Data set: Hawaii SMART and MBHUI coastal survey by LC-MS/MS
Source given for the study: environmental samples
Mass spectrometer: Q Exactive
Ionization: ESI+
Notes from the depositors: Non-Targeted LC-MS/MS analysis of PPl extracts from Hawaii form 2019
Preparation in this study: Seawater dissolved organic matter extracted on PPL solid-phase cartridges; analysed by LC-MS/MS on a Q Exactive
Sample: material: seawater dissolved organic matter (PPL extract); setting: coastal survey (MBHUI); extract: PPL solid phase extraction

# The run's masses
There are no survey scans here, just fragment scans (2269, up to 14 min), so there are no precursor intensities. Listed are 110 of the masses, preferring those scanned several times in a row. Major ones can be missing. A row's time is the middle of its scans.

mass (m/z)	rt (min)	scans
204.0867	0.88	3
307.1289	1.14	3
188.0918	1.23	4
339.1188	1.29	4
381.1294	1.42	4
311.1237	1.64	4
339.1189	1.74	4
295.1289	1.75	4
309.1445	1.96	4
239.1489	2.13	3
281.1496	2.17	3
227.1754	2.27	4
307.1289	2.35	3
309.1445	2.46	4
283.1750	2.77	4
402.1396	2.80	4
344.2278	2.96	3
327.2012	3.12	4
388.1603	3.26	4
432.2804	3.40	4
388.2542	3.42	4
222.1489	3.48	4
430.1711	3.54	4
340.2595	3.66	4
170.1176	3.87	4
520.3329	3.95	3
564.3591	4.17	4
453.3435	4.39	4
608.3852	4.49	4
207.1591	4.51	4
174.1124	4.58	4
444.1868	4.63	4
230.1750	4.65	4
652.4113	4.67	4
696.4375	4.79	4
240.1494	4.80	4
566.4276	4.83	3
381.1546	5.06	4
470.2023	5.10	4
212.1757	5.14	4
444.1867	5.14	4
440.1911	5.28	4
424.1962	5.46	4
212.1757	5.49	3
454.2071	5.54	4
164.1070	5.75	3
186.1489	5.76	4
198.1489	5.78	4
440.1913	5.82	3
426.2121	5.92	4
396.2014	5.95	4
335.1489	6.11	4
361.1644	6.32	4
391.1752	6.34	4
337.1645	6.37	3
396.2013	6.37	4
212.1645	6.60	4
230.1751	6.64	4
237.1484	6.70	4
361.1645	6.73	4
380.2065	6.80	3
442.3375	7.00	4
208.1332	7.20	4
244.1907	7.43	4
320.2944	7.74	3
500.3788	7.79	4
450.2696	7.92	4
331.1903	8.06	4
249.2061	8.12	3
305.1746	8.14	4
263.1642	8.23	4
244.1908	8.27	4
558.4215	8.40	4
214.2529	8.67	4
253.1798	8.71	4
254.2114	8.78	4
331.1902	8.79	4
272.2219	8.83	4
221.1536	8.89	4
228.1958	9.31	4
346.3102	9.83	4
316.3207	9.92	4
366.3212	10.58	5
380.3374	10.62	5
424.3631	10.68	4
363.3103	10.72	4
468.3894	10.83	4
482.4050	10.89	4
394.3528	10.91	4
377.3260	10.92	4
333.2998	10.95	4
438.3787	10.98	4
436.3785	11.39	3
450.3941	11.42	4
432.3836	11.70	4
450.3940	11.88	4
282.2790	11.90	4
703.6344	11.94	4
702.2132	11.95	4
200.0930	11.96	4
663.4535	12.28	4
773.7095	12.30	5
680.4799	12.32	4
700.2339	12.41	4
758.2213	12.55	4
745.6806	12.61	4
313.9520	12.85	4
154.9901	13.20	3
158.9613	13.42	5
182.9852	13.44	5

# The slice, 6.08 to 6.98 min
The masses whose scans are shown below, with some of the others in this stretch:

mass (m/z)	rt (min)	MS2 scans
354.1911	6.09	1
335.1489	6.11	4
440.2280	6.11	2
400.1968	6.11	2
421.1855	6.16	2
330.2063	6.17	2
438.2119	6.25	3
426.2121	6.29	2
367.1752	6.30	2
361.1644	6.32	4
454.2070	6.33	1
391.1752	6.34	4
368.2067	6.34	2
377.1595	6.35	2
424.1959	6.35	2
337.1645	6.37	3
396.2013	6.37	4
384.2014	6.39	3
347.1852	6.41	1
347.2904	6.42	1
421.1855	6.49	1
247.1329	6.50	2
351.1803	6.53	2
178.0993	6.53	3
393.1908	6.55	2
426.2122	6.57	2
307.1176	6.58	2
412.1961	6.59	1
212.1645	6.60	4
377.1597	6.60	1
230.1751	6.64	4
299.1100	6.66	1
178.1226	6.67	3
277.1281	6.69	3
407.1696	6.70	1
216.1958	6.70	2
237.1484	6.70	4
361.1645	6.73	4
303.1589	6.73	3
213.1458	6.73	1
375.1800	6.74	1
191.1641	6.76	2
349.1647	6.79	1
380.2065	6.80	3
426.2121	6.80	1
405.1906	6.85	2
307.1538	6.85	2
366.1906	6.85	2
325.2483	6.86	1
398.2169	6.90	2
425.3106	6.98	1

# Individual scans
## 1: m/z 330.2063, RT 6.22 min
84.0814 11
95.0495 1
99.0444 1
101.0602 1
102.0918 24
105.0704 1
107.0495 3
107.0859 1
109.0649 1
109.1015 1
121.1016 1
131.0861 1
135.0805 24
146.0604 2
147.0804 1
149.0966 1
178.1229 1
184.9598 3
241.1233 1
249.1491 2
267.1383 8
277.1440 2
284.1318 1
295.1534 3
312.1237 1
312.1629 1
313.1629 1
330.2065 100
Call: [M+H]+ of C20H27NO3; a weak lead is CN(C)CC(O)COc1ccc(C(C)(C)c2ccc(O)cc2)cc1 or something close to it. (p = 0.51). Class: Benzene and substituted derivatives.
Candidates for C20H27NO3 [M+H]+, with the chance of each: CN(C)CC(O)COc1ccc(C(C)(C)c2ccc(O)cc2)cc1 (0.35); CCNCC(O)COc1ccc(C(C)(C)c2ccc(O)cc2)cc1 (in silico) (0.07); other (0.58)
Peaks: 84.0814 = C5H10N+; 95.0495 = C6H7O+; 99.0444 = C5H7O2+; 101.0602 = C5H9O2+; 102.0918 = C5H12NO+; 107.0495 = C7H7O+; 107.0859 = C8H11+; 109.1015 = C8H13+; 121.1016 = C9H13+; 135.0805 = C9H11O+ loss of C11H17NO2; 146.0604 = C9H8NO+ loss of C11H20O2; 149.0966 = C10H13O+ loss of C10H15NO2; 178.1229 = C11H16NO+ loss of C9H12O2; 241.1233 = C16H17O2+ loss of C4H11NO; 249.1491 = C15H21O3+ loss of C5H7N; 267.1383 = C18H19O2+; 330.2065 = C20H28NO3+ (precursor)

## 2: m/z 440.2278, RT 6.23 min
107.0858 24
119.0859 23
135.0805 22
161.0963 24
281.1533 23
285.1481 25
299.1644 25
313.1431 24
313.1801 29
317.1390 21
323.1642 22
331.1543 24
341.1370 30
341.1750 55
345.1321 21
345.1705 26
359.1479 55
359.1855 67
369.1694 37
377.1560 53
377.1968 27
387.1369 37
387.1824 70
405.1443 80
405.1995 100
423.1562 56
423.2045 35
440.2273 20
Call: C22H34NO8+; most likely C22H30O8 as [M+NH4]+. No structure assigned. (p = 0.88).
Peaks: 107.0858 = C8H11+; 119.0859 = C9H11+; 135.0805 = C9H11O+; 161.0963 = C11H13O+; 299.1644 = C19H23O3+; 313.1801 = C20H25O3+; 323.1642 = C21H23O3+; 331.1543 = C19H23O5+; 341.1750 = C21H25O4+; 345.1705 = C20H25O5+; 359.1855 = C21H27O5+; 377.1968 = C21H29O6+ loss of CH5NO2; 387.1824 = C22H27O6+ loss of 2 H2O + NH3; 440.2273 = C22H34NO8+ (precursor)

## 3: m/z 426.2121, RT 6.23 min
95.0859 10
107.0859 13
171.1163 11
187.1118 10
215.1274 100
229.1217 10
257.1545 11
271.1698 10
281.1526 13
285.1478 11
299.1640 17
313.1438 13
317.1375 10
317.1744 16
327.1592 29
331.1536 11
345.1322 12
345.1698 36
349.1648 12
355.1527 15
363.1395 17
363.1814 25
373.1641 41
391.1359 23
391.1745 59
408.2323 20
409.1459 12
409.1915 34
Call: C21H32NO8+; most likely C21H28O8 as [M+NH4]+. No structure assigned.

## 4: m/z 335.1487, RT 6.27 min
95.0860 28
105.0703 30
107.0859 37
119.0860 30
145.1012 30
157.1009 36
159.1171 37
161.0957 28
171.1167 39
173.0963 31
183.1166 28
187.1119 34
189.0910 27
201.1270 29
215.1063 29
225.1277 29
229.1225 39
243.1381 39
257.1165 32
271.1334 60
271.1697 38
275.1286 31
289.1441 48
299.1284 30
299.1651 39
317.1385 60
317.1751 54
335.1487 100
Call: C18H23O6+; most likely C18H22O6 as [M+H]+. No structure assigned. (p = 0.74).
Peaks: 95.0860 = C7H11+; 105.0703 = C8H9+; 107.0859 = C8H11+; 119.0860 = C9H11+; 145.1012 = C11H13+ loss of C7H10O6; 157.1009 = C12H13+ loss of C6H10O6; 159.1171 = C12H15+ loss of C6H8O6; 161.0957 = C11H13O+ loss of C7H10O5; 171.1167 = C13H15+ loss of C5H8O6; 173.0963 = C12H13O+ loss of C6H10O5; 183.1166 = C14H15+ loss of C4H8O6; 187.1119 = C13H15O+ loss of C5H8O5; 189.0910 = C12H13O2+ loss of C6H10O4; 215.1063 = C14H15O2+ loss of C4H8O4; 225.1277 = C16H17O+ loss of C2H6O5; 229.1225 = C15H17O2+ loss of C3H6O4; 243.1381 = C16H19O2+ loss of C2H4O4; 271.1334 = C17H19O3+ loss of CH2O2 + H2O; 275.1286 = C16H19O4+ loss of C2H4O2; 289.1441 = C17H21O4+ loss of CH2O2; 299.1284 = C18H19O4+ loss of 2 H2O; 317.1385 = C18H21O5+ loss of H2O; 335.1487 = C18H23O6+ (precursor)

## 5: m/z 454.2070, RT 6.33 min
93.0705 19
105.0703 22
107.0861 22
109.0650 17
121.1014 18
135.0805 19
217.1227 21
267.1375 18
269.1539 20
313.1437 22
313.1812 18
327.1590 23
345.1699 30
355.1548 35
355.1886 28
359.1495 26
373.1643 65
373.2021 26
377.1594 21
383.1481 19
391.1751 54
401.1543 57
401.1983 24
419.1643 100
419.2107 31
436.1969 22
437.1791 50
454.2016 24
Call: Composition C22H32NO9+; not identified further. (p = 1.00).
Peaks: 93.0705 = C7H9+; 105.0703 = C8H9+; 107.0861 = C8H11+; 109.0650 = C7H9O+; 121.1014 = C9H13+; 135.0805 = C9H11O+; 217.1227 = C14H17O2+; 269.1539 = C18H21O2+ loss of C4H11NO7; 313.1437 = C19H21O4+; 313.1812 = C20H25O3+ loss of C2H7NO6; 327.1590 = C20H23O4+; 345.1699 = C20H25O5+ loss of C2H7NO4; 355.1548 = C21H23O5+; 359.1495 = C20H23O6+; 377.1594 = C20H25O7+ loss of C2H7NO2; 391.1751 = C21H27O7+ loss of CH5NO2; 436.1969 = C22H30NO8+ loss of H2O

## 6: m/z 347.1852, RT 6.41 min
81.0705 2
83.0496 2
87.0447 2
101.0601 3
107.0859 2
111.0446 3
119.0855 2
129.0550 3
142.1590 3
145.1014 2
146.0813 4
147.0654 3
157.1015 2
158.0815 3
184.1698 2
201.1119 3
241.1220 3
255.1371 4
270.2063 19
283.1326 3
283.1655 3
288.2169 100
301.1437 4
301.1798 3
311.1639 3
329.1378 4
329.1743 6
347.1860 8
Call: Composition C20H27O5+; not identified further. Some main peaks are unassigned, so the spectrum may be mixed.

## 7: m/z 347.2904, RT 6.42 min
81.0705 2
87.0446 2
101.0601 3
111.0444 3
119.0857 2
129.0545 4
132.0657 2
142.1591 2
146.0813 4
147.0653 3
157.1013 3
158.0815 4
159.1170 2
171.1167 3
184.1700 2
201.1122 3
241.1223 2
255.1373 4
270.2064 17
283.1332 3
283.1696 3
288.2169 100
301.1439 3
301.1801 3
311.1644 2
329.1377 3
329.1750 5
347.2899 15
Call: Formula candidates: C18H39N2O4+, score 0.62. Assuming C18H39N2O4+: assigned product ions: 288.2169 C15H30NO4+, 270.2064 C15H28NO3+. Precursor loses C3H9N to 288.2169.

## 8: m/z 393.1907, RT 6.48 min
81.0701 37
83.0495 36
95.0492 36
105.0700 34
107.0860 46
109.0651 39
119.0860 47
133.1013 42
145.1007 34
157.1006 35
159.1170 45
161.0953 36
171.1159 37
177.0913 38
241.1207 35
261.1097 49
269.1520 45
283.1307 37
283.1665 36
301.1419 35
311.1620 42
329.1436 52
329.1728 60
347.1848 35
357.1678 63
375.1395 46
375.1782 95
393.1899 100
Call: Composition C21H29O7+; not identified further. A better scan would help confirm this.

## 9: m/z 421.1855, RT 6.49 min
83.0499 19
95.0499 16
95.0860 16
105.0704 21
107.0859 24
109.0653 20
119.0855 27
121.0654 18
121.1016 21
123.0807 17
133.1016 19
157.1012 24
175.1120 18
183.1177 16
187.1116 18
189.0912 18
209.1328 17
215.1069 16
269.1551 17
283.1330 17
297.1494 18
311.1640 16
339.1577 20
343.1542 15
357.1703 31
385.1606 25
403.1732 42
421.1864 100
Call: C22H29O8+; most likely C22H28O8 as [M+H]+. No structure assigned. (p = 0.86).
Peaks: 83.0499 = C5H7O+; 95.0499 = C6H7O+; 95.0860 = C7H11+; 105.0704 = C8H9+; 107.0859 = C8H11+; 109.0653 = C7H9O+; 119.0855 = C9H11+; 121.0654 = C8H9O+; 121.1016 = C9H13+; 123.0807 = C8H11O+; 133.1016 = C10H13+; 157.1012 = C12H13+; 175.1120 = C12H15O+; 183.1177 = C14H15+; 187.1116 = C13H15O+; 189.0912 = C12H13O2+; 209.1328 = C16H17+; 215.1069 = C14H15O2+; 269.1551 = C18H21O2+ loss of C4H8O6; 283.1330 = C18H19O3+ loss of C4H10O5; 297.1494 = C19H21O3+ loss of C3H8O5; 343.1542 = C20H23O5+ loss of C2H6O3; 357.1703 = C21H25O5+ loss of CH2O2 + H2O; 421.1864 = C22H29O8+ (precursor)

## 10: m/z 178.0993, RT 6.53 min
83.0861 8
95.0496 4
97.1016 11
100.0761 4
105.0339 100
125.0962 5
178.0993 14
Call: [M+H]+ of C8H16ClNO; best candidate, uncertain: 8-chlorooctanamide, NC(=O)CCCCCCCCl. (p = 0.57).
Candidates for C8H16ClNO [M+H]+, with the chance of each: 8-chlorooctanamide, NC(=O)CCCCCCCCl (0.57); other (0.43)
Peaks: 83.0861 = C6H11+ loss of C2H6ClNO; 97.1016 = C7H13+ loss of CH4ClNO; 178.0993 = C8H17ClNO+ (precursor)

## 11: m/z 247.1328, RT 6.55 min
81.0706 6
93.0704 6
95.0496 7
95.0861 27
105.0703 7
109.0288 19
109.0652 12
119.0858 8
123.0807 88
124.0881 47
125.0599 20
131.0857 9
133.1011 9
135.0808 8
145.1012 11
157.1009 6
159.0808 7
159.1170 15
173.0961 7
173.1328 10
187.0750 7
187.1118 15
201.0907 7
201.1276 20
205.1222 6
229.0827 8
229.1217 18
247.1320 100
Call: Precursor loses CH2O2 to 201.1276, C2H4O2 to 187.1118, C2H2O3 to 173.1328. Small ions: 173.1328 C13H17+, 173.0961 C12H13O+, 159.1170 C12H15+, 145.1012 C11H13+, 135.0808 C9H11O+, 133.1011 C10H13+, 131.0857 C10H11+, 125.0599 C7H9O2+, 123.0807 C8H11O+, 119.0858 C9H11+, 109.0652 C7H9O+, 109.0288 C6H5O2+, 105.0703 C8H9+, 95.0861 C7H11+, 95.0496 C6H7O+, 93.0704 C7H9+, 81.0706 C6H9+.

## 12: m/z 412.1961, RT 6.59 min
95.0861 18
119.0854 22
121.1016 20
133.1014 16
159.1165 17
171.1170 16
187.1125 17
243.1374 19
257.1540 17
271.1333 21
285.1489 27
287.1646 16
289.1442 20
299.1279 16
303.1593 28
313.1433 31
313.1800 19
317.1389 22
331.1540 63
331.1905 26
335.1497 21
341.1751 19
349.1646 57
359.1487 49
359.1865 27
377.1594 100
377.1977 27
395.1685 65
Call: C20H30NO8+; most likely C20H26O8 as [M+NH4]+. No structure assigned. (p = 0.95).
Peaks: 95.0861 = C7H11+; 119.0854 = C9H11+; 121.1016 = C9H13+; 133.1014 = C10H13+; 159.1165 = C12H15+; 171.1170 = C13H15+; 187.1125 = C13H15O+; 257.1540 = C17H21O2+ loss of C3H9NO6; 271.1333 = C17H19O3+; 285.1489 = C18H21O3+; 287.1646 = C18H23O3+ loss of C2H7NO5; 289.1442 = C17H21O4+ loss of C3H9NO4; 299.1279 = C18H19O4+; 303.1593 = C18H23O4+ loss of C2H7NO4; 317.1389 = C18H21O5+; 331.1540 = C19H23O5+; 335.1497 = C18H23O6+ loss of C2H7NO2; 349.1646 = C19H25O6+ loss of CH5NO2

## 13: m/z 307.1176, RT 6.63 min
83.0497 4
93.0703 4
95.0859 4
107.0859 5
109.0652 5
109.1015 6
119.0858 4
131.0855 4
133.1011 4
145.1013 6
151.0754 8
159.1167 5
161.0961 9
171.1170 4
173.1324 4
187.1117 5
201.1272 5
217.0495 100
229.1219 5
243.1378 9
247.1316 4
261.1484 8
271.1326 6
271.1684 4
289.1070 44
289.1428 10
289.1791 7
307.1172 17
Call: Tentative composition C16H19O6+. The call may need more than this one scan. (p = 0.70).
Peaks: 93.0703 = C7H9+; 95.0859 = C7H11+; 107.0859 = C8H11+; 109.0652 = C7H9O+ loss of C9H10O5; 109.1015 = C8H13+ loss of C8H6O6; 119.0858 = C9H11+ loss of C7H8O6; 133.1011 = C10H13+ loss of C6H6O6; 145.1013 = C11H13+ loss of C5H6O6; 151.0754 = C9H11O2+ loss of C7H8O4; 159.1167 = C12H15+ loss of C4H4O6; 161.0961 = C11H13O+ loss of C5H6O5; 171.1170 = C13H15+ loss of C3H4O6; 173.1324 = C13H17+ loss of C3H2O6; 187.1117 = C13H15O+ loss of C3H4O5; 201.1272 = C14H17O+ loss of C2H2O5; 217.0495 = C12H9O4+ loss of C4H10O2; 289.1070 = C16H17O5+ loss of H2O; 307.1172 = C16H19O6+ (precursor)

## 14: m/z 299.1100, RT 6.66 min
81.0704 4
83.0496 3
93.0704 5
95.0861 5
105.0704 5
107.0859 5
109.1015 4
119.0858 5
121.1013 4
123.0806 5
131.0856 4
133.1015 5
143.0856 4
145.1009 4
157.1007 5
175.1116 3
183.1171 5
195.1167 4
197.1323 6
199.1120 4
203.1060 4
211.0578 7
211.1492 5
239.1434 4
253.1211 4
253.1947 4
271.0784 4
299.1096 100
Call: [M+Na]+ of C12H20O7; a weak lead is Triethyl citrate, CCOC(=O)CC(O)(CC(=O)OCC)C(=O)OCC or something close to it. A better scan would help confirm this. (p = 0.69).
Candidates for C12H20O7 [M+Na]+, with the chance of each: Triethyl citrate, CCOC(=O)CC(O)(CC(=O)OCC)C(=O)OCC (0.30); other (0.70)
Peaks: 81.0704 = C6H9+; 83.0496 = C5H7O+; 93.0704 = C7H9+; 95.0861 = C7H11+; 105.0704 = C8H9+; 107.0859 = C8H11+ loss of C4H9NaO7; 109.1015 = C8H13+ loss of C4H7NaO7; 119.0858 = C9H11+; 121.1013 = C9H13+ loss of C3H7NaO7; 123.0806 = C8H11O+ loss of C4H9NaO6; 131.0856 = C10H11+; 133.1015 = C10H13+; 143.0856 = C11H11+; 145.1009 = C11H13+; 157.1007 = C12H13+; 211.0578 = C8H12NaO5+ loss of C4H8O2; 299.1096 = C12H20NaO7+ (precursor)

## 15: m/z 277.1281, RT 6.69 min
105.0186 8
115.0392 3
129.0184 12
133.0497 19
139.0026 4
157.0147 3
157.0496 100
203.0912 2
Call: Comes out with scan 14, and the two masses fit one molecule, C12H20O7, as [M+Na]+ there and [M+H]+ here. [M+H]+, C12H20O7, CCOC(=O)CC(O)(CC(=O)OCC)C(=O)OCC, Triethyl citrate [level 2]. (Organic acids and derivatives > Carboxylic acids and derivatives).
Peaks: 105.0186 = C3H5O4+ loss of C9H16O3; 115.0392 = C5H7O3+ loss of C7H14O4; 129.0184 = C5H5O4+ loss of C7H16O3; 133.0497 = C5H9O4+ loss of C7H12O3; 157.0496 = C7H9O4+ loss of C5H12O3; 203.0912 = C9H15O5+ loss of C3H6O2

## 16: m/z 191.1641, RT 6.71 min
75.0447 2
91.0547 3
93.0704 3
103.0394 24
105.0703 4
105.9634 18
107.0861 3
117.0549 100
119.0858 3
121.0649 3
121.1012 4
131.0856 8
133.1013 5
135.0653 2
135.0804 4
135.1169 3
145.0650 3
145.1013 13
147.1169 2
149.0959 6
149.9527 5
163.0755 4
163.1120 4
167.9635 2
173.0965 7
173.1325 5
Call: Tentative composition C10H23O3+. The call may need more than this one scan. Some main peaks are unassigned, so the spectrum may be mixed.

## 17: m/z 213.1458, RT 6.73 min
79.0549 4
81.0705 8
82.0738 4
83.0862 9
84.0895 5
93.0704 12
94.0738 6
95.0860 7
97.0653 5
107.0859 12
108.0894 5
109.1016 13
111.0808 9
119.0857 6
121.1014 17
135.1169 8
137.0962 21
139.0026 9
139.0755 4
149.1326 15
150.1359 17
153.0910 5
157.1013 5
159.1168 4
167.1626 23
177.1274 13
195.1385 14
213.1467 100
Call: Small ions: 137.0962 C9H13O+.

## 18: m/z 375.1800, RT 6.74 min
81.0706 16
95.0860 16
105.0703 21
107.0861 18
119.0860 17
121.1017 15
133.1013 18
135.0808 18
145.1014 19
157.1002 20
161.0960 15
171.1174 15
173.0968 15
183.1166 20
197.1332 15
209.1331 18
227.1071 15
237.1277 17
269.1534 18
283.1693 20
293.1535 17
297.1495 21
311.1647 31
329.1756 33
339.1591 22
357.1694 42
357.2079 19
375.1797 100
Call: Composition C21H27O6+; not identified further. (p = 1.00).
Peaks: 81.0706 = C6H9+; 95.0860 = C7H11+; 105.0703 = C8H9+; 107.0861 = C8H11+; 119.0860 = C9H11+; 121.1017 = C9H13+; 133.1013 = C10H13+; 135.0808 = C9H11O+; 145.1014 = C11H13+; 161.0960 = C11H13O+; 171.1174 = C13H15+; 173.0968 = C12H13O+; 183.1166 = C14H15+ loss of C7H12O6; 197.1332 = C15H17+ loss of C6H10O6; 209.1331 = C16H17+ loss of C5H10O6; 227.1071 = C15H15O2+ loss of C6H12O4; 237.1277 = C17H17O+ loss of C4H10O5; 269.1534 = C18H21O2+ loss of C3H6O4; 283.1693 = C19H23O2+ loss of C2H4O4; 293.1535 = C20H21O2+; 297.1495 = C19H21O3+ loss of C2H6O3; 311.1647 = C20H23O3+ loss of CH2O2 + H2O; 329.1756 = C20H25O4+ loss of CH2O2; 339.1591 = C21H23O4+ loss of 2 H2O; 375.1797 = C21H27O6+ (precursor)

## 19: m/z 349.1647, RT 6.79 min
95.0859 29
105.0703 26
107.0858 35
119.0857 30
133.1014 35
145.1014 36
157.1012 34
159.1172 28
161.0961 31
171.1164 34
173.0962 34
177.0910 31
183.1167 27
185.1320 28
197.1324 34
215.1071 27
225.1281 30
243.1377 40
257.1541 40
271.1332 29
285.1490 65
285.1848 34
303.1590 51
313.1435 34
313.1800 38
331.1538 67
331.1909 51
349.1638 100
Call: C19H25O6+; most likely C19H24O6 as [M+H]+. No structure assigned. (p = 0.87).
Peaks: 95.0859 = C7H11+; 105.0703 = C8H9+; 107.0858 = C8H11+; 119.0857 = C9H11+; 133.1014 = C10H13+; 145.1014 = C11H13+; 157.1012 = C12H13+ loss of C7H12O6; 159.1172 = C12H15+ loss of C7H10O6; 161.0961 = C11H13O+ loss of C8H12O5; 171.1164 = C13H15+ loss of C6H10O6; 173.0962 = C12H13O+ loss of C7H12O5; 177.0910 = C11H13O2+ loss of C8H12O4; 183.1167 = C14H15+ loss of C5H10O6; 197.1324 = C15H17+ loss of C4H8O6; 215.1071 = C14H15O2+ loss of C5H10O4; 225.1281 = C16H17O+ loss of C3H8O5; 243.1377 = C16H19O2+ loss of C3H6O4; 257.1541 = C17H21O2+ loss of C2H4O4; 271.1332 = C17H19O3+ loss of C2H6O3; 285.1490 = C18H21O3+ loss of CH2O2 + H2O; 303.1590 = C18H23O4+ loss of CH2O2; 313.1435 = C19H21O4+ loss of 2 H2O; 349.1638 = C19H25O6+ (precursor)

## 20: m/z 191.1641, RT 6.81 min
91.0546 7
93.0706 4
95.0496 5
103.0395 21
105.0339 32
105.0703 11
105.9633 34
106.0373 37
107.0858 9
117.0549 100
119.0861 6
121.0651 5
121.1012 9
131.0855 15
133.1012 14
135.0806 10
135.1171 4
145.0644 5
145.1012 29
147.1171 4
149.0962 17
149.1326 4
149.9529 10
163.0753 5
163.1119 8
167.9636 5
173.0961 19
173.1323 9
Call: Tentative composition C10H23O3+. The call may need more than this one scan. Some main peaks are unassigned, so the spectrum may be mixed.

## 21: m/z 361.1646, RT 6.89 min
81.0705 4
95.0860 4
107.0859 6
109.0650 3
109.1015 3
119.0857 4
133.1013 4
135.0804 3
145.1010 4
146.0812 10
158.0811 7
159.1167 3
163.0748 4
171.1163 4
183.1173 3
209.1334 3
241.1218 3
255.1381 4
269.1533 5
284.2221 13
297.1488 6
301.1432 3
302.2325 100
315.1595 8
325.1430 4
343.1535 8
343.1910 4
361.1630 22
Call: C20H25O6+; most likely C20H24O6 as [M+H]+. No structure assigned. Some main peaks are unassigned, so the spectrum may be mixed.

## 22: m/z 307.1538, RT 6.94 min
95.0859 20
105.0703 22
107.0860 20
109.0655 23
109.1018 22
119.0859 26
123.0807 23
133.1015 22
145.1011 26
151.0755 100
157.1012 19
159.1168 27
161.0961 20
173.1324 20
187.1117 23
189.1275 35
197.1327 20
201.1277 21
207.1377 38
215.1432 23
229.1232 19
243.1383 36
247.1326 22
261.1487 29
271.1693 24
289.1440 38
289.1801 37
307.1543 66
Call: C17H23O5+; most likely C17H22O5 as [M+H]+. No structure assigned. (p = 0.78).
Candidates for C17H22O5 [M+H]+, with the chance of each: Tenulin, CC1CC2OC(=O)C3(C)C2C(OC3(C)O)C2(C)C(=O)C=CC12 (0.10); Arnicolide A, CC(=O)OC1C2C(CC(C)C3C=CC(=O)C31C)OC(=O)C2C (0.04); other (0.86)
Peaks: 95.0859 = C7H11+; 105.0703 = C8H9+; 107.0860 = C8H11+; 109.0655 = C7H9O+ loss of C10H14O4; 109.1018 = C8H13+ loss of C9H10O5; 119.0859 = C9H11+ loss of C8H12O5; 123.0807 = C8H11O+ loss of C9H12O4; 133.1015 = C10H13+ loss of C7H10O5; 145.1011 = C11H13+ loss of C6H10O5; 151.0755 = C9H11O2+ loss of C8H12O3; 157.1012 = C12H13+ loss of C5H10O5; 159.1168 = C12H15+ loss of C5H8O5; 161.0961 = C11H13O+ loss of C6H10O4; 173.1324 = C13H17+ loss of C4H6O5; 187.1117 = C13H15O+ loss of C4H8O4; 189.1275 = C13H17O+ loss of C4H6O4; 197.1327 = C15H17+ loss of C2H6O5; 201.1277 = C14H17O+ loss of C3H6O4; 207.1377 = C13H19O2+ loss of C4H4O3; 215.1432 = C15H19O+ loss of C2H4O4; 229.1232 = C15H17O2+ loss of C2H6O3; 243.1383 = C16H19O2+ loss of CH2O2 + H2O; 247.1326 = C15H19O3+ loss of C2H4O2; 261.1487 = C16H21O3+ loss of CH2O2; 289.1440 = C17H21O4+ loss of H2O; 307.1543 = C17H23O5+ (precursor)

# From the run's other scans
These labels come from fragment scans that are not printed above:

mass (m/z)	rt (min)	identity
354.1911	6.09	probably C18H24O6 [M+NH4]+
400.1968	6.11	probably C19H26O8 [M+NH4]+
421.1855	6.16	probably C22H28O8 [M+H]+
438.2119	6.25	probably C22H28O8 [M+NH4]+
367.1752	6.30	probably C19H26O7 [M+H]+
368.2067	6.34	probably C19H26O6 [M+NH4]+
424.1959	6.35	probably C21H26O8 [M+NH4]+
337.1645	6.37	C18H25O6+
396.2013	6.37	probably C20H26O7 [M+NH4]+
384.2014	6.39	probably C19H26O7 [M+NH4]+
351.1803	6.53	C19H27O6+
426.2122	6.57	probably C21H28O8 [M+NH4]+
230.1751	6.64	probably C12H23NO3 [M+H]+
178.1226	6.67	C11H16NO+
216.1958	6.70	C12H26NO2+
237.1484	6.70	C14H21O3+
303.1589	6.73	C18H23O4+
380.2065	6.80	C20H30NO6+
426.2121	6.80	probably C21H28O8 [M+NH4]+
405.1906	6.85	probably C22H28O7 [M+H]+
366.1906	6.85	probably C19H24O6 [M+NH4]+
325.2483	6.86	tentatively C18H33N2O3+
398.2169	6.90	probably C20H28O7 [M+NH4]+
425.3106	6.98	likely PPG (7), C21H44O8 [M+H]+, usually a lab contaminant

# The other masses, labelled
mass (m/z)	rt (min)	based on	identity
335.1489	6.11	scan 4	probably C18H22O6 [M+H]+
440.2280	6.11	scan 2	probably C22H30O8 [M+NH4]+
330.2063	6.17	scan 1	tentatively CN(C)CC(O)COc1ccc(C(C)(C)c2ccc(O)cc2)cc1 or an isomer, C20H27NO3 [M+H]+, usually a lab contaminant
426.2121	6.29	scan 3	probably C21H28O8 [M+NH4]+
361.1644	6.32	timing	probably [M+H-H2O]+ of the molecule that gives 396.2013 (C20H26O7)
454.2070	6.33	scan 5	C22H32NO9+
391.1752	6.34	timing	probably [M+H-H2O]+ of the molecule that gives 426.2121 (C21H28O8)
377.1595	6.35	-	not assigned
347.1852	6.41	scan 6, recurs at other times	probably C20H27O5+ (the spectrum may be mixed) (perhaps background, or a peak's tail)
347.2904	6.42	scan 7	not assigned
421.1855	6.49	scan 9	probably C22H28O8 [M+H]+
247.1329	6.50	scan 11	not assigned
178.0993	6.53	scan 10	tentatively 8-chlorooctanamide, C8H16ClNO [M+H]+
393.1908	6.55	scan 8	probably C21H29O7+
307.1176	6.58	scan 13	tentatively C16H19O6+
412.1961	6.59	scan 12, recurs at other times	probably C20H26O8 [M+NH4]+ (perhaps background, or a peak's tail)
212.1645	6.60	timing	probably [M+H-H2O]+ of the molecule that gives 230.1751 (C12H23NO3)
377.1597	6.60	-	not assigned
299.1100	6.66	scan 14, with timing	probably [M+Na]+ of the molecule that gives 277.1281 (putatively Triethyl citrate), usually a lab contaminant
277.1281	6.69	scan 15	putatively Triethyl citrate, C12H20O7 [M+H]+, usually a lab contaminant
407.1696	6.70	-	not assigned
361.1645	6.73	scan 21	probably C20H24O6 [M+H]+ (the spectrum may be mixed)
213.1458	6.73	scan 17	not assigned
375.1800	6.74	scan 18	C21H27O6+
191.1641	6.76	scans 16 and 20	tentatively C10H23O3+ (the spectrum may be mixed)
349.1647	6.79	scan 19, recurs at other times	probably C19H24O6 [M+H]+ (perhaps background, or a peak's tail)
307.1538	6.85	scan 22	probably C17H22O5 [M+H]+

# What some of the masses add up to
- At 6.29 min, 2 masses probably come from one molecule, C21H28O8: 426.2121 [M+NH4]+ and 391.1752 [M+H-H2O]+.
- At 6.37 min, 2 masses probably come from one molecule, C20H26O7: 396.2013 [M+NH4]+ and 361.1644 [M+H-H2O]+.
- At 6.64 min, 2 masses probably come from one molecule, C12H23NO3: 230.1751 [M+H]+ and 212.1645 [M+H-H2O]+.
- At 6.69 min, 2 masses probably come from one molecule, putatively Triethyl citrate (C12H20O7), usually a lab contaminant: 277.1281 [M+H]+ and 299.1100 [M+Na]+.